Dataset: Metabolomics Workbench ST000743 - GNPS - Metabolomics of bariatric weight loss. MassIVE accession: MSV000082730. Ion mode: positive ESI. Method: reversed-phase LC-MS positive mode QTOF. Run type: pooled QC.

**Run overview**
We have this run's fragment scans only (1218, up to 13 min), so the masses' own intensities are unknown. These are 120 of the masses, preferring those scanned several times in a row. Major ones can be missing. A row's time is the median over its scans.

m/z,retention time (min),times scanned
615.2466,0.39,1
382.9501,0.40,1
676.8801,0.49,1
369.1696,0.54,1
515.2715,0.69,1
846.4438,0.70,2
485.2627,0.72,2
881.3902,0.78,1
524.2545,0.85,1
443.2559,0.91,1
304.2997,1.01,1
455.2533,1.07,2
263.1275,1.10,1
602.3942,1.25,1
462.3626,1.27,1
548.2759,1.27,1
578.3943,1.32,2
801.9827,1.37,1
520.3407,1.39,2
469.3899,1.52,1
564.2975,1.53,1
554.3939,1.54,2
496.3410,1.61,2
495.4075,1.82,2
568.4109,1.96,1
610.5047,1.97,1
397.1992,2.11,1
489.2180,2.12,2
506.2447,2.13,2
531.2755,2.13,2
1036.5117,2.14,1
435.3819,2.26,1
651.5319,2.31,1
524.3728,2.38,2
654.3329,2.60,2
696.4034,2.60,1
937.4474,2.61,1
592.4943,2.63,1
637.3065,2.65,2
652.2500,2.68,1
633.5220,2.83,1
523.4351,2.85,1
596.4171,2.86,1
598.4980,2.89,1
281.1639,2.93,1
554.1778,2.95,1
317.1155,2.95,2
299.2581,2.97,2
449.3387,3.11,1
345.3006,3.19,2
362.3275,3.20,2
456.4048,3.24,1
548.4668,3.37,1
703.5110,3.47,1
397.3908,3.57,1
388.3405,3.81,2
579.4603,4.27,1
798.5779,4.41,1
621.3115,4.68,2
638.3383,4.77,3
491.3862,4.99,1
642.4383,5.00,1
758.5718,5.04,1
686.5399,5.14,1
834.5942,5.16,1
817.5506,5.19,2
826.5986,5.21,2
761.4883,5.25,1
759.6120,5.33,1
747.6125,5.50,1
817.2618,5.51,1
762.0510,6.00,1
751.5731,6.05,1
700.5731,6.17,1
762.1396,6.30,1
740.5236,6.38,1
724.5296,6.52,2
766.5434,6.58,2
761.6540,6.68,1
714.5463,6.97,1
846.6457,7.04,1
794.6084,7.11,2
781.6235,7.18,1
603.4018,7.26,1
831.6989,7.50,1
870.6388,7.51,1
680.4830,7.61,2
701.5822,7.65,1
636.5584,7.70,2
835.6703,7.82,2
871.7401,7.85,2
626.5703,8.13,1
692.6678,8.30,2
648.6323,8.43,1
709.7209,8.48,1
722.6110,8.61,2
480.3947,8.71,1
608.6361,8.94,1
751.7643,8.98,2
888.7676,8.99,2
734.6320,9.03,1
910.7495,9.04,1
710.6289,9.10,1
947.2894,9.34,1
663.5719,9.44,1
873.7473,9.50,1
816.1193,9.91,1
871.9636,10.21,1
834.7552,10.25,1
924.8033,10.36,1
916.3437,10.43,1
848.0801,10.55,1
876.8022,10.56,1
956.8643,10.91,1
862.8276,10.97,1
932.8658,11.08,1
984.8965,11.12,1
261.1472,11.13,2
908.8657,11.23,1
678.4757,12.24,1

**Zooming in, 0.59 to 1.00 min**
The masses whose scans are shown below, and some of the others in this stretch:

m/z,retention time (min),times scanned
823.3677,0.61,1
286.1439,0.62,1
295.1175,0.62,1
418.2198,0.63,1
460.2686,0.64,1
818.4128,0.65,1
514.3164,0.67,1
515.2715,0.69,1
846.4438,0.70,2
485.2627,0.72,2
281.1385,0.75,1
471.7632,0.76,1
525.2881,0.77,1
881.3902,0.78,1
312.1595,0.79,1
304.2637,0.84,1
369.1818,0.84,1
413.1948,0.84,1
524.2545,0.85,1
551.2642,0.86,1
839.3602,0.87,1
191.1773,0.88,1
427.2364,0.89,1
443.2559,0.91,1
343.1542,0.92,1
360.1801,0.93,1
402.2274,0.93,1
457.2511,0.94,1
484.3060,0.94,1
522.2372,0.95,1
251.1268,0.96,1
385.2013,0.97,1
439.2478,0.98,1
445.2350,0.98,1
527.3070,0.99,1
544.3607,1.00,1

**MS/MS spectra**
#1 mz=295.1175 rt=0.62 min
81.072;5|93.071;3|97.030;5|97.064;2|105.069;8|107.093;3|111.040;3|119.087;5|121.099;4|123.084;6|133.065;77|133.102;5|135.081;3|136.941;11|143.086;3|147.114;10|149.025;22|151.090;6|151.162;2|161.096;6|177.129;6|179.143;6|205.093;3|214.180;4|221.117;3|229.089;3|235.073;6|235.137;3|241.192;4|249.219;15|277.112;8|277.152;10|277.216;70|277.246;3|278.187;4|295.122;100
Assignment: By mass alone: 133.102 C10H13+, 105.069 C8H9+.

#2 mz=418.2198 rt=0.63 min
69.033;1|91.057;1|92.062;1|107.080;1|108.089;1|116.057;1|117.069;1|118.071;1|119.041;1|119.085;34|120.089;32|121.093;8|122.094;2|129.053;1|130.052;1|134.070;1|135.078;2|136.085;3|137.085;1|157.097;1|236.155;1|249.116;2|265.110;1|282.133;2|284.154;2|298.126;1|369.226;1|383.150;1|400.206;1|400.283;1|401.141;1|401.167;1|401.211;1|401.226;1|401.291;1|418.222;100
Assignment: Ranked ion formulas (unconfirmed): C18H32N3O8+ 0.40. By mass alone: 119.085 C9H11+.

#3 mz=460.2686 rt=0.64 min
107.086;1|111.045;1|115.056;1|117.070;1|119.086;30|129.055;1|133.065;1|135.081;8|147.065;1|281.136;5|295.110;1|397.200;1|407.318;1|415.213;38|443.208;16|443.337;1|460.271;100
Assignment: Best ion formula, uncertain: C26H38NO6+. Confidence 0.59.
Annotated peaks:
119.086 C9H11+
135.081 C9H11O+
281.136 C15H21O5+
415.213 C24H31O6+ loss of C2H7N
460.271 C26H38NO6+ (precursor)

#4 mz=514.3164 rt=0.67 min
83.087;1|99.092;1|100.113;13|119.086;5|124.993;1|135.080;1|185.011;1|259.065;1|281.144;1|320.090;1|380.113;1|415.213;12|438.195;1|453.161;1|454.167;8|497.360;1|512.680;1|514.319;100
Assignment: By mass alone: 119.086 C9H11+, 100.113 C6H14N+.

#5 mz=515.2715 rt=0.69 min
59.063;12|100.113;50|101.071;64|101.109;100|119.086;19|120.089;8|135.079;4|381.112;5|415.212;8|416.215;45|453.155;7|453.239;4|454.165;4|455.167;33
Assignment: By mass alone: 119.086 C9H11+, 101.071 C4H9N2O+, 100.113 C6H14N+.

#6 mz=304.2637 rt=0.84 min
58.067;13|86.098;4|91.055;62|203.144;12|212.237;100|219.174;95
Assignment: Best ion formula, uncertain: C20H34NO+. This spectrum alone may not be enough to confirm it. Confidence 0.69.
Annotated peaks:
203.144 C14H19O+
212.237 C14H30N+ loss of C6H4O
219.174 C15H23O+ loss of C5H11N
Possible structures for C20H33NO [M+H]+ (probability):
CCCCCCCC(=O)Nc1c(C(C)C)cccc1C(C)C (in silico), p=0.10
none of these, p=0.90

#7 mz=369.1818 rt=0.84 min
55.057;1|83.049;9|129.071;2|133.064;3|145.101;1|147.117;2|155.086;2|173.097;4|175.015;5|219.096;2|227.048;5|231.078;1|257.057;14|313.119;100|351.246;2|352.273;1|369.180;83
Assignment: Best ion formula, uncertain: C21H25N2O4+. Confidence 0.73.
Annotated peaks:
83.049 C5H7O+
173.097 C12H13O+
257.057 C13H9N2O4+
313.119 C17H17N2O4+ loss of C4H8
369.180 C21H25N2O4+ (precursor)

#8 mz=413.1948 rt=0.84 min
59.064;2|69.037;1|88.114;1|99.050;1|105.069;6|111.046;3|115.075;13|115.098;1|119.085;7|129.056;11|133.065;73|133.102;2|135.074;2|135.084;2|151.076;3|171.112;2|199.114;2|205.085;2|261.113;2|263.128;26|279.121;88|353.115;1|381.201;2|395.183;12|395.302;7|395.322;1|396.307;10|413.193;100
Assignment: Precursor loses H2O to 395.183. By mass alone: 119.085 C9H11+.

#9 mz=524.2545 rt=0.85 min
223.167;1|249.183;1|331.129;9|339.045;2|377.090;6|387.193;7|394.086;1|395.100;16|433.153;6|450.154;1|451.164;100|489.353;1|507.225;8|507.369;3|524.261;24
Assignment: No annotation.

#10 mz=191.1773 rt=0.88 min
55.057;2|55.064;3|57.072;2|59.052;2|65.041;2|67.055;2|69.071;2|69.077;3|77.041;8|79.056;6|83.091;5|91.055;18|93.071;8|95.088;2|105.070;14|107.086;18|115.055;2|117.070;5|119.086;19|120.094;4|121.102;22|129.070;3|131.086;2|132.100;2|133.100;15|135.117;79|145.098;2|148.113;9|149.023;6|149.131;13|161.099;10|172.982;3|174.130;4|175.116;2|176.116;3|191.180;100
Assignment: By mass alone: 105.070 C8H9+.

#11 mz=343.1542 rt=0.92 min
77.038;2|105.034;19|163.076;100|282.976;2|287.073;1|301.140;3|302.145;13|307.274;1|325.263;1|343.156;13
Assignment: Tentatively Di(propylene glycol) dibenzoate, CC(COCC(C)OC(=O)c1ccccc1)OC(=O)c1ccccc1 (C20H22O5, [M+H]+). Confidence 0.69. Likely class: Benzene and substituted derivatives.
Annotated peaks:
105.034 C7H5O+
163.076 C10H11O2+
343.156 C20H23O5+ (precursor)
Possible structures for C20H22O5 [M+H]+ (probability):
Di(propylene glycol) dibenzoate, CC(COCC(C)OC(=O)c1ccccc1)OC(=O)c1ccccc1, p=0.69
2-(2-benzoyloxypropoxy)propyl benzoate, CC(COC(=O)c1ccccc1)OCC(C)OC(=O)c1ccccc1, p=0.09
3-(3-benzoyloxypropoxy)propyl benzoate, O=C(OCCCOCCCOC(=O)c1ccccc1)c1ccccc1, p=0.08
2-(1-benzoyloxypropan-2-yloxy)propyl benzoate, CC(COC(=O)c1ccccc1)OC(C)COC(=O)c1ccccc1, p=0.08
none of these, p=0.06

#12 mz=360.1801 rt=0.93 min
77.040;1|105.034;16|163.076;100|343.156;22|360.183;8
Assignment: Comes out with scan 11, and together they fit one molecule, C20H22O5, as [M+H]+ there and [M+NH4]+ here. Tentatively Di(propylene glycol) dibenzoate, CC(COCC(C)OC(=O)c1ccccc1)OC(=O)c1ccccc1 or a related isomer (C20H22O5, [M+NH4]+). Confidence 0.58.
Annotated peaks:
105.034 C7H5O+
163.076 C10H11O2+
343.156 C20H23O5+ loss of NH3
360.183 C20H26NO5+ (precursor)
Possible structures for C20H22O5 [M+NH4]+ (probability):
Di(propylene glycol) dibenzoate, CC(COCC(C)OC(=O)c1ccccc1)OC(=O)c1ccccc1, p=0.40
3-(3-benzoyloxypropoxy)propyl benzoate, O=C(OCCCOCCCOC(=O)c1ccccc1)c1ccccc1, p=0.08
2-(2-benzoyloxypropoxy)propyl benzoate, CC(COC(=O)c1ccccc1)OCC(C)OC(=O)c1ccccc1, p=0.04
2-(1-benzoyloxypropan-2-yloxy)propyl benzoate, CC(COC(=O)c1ccccc1)OC(C)COC(=O)c1ccccc1, p=0.03
none of these, p=0.45

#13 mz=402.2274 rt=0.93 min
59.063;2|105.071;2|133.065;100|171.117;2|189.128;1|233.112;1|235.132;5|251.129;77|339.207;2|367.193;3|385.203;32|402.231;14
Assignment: Best ion formula, uncertain: C23H32NO5+. Confidence 0.67.
Annotated peaks:
133.065 C9H9O+
235.132 C14H19O3+
251.129 C14H19O4+
385.203 C23H29O5+ loss of NH3
402.231 C23H32NO5+ (precursor)

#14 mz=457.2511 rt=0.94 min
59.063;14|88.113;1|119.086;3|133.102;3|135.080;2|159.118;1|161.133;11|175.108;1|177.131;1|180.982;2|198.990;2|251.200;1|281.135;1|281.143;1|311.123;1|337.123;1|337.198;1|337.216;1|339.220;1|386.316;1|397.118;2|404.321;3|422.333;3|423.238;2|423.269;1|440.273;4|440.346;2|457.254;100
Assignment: By mass alone: 161.133 C12H17+, 133.102 C10H13+, 119.086 C9H11+.

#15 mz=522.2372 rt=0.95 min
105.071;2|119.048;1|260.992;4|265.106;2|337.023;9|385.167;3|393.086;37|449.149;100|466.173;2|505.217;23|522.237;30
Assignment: Ranked ion formulas (unconfirmed): C23H40NO10S+ 0.32.

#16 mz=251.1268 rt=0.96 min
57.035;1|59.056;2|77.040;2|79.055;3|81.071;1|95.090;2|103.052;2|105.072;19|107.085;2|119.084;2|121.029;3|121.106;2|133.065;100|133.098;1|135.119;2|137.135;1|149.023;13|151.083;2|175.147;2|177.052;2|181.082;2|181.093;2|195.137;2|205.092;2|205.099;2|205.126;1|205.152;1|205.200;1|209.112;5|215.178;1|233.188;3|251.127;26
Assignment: Best ion formula, uncertain: C14H19O4+. This scan alone may not settle the call. Confidence 0.70.
Annotated peaks:
133.065 C9H9O+
149.023 C8H5O3+
251.127 C14H19O4+ (precursor)

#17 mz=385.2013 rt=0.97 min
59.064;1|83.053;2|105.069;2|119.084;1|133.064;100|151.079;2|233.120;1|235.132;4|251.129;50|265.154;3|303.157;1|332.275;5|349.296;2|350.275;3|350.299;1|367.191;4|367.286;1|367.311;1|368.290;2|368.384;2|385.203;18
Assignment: Likely formula C23H28O5 ([M+H]+, ion C23H29O5+). Confidence 0.85.
Annotated peaks:
133.064 C9H9O+
235.132 C14H19O3+
251.129 C14H19O4+
367.191 C23H27O4+ loss of H2O
385.203 C23H29O5+ (precursor)

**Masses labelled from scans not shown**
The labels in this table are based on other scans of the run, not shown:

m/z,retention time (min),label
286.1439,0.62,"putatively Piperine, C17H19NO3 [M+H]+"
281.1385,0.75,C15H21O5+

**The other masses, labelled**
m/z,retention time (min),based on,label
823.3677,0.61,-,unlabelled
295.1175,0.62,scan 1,unlabelled
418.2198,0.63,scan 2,unlabelled
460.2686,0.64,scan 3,tentatively C26H38NO6+
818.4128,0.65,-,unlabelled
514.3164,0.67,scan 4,unlabelled
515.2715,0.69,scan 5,unlabelled
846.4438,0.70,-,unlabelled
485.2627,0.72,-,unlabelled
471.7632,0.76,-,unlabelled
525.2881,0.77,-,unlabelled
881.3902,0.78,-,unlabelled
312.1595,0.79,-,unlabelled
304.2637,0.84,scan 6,tentatively C20H34NO+
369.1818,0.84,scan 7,tentatively C21H25N2O4+
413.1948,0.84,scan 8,unlabelled
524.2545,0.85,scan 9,unlabelled
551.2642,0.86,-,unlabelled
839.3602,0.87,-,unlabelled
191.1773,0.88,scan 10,unlabelled
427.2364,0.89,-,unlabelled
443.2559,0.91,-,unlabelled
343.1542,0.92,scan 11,"tentatively Di(propylene glycol) dibenzoate, C20H22O5 [M+H]+, usually a lab contaminant"
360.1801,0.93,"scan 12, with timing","probably [M+NH4]+ of the molecule that gives 343.1542 (tentatively Di(propylene glycol) dibenzoate), usually a lab contaminant"
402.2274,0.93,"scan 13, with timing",probably [M+NH4]+ of the molecule that gives 385.2013 (C23H28O5)
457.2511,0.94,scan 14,unlabelled
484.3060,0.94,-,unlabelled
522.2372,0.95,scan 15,unlabelled
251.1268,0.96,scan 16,tentatively C14H19O4+
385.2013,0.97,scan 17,probably C23H28O5 [M+H]+
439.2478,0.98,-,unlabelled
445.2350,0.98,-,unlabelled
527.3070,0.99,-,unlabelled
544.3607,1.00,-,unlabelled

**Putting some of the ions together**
- At 0.92 min, 2 masses probably come from one molecule, tentatively Di(propylene glycol) dibenzoate (C20H22O5), usually a lab contaminant: 343.1542 [M+H]+ and 360.1801 [M+NH4]+.
- At 0.97 min, 2 masses probably come from one molecule, C23H28O5: 385.2013 [M+H]+ and 402.2274 [M+NH4]+.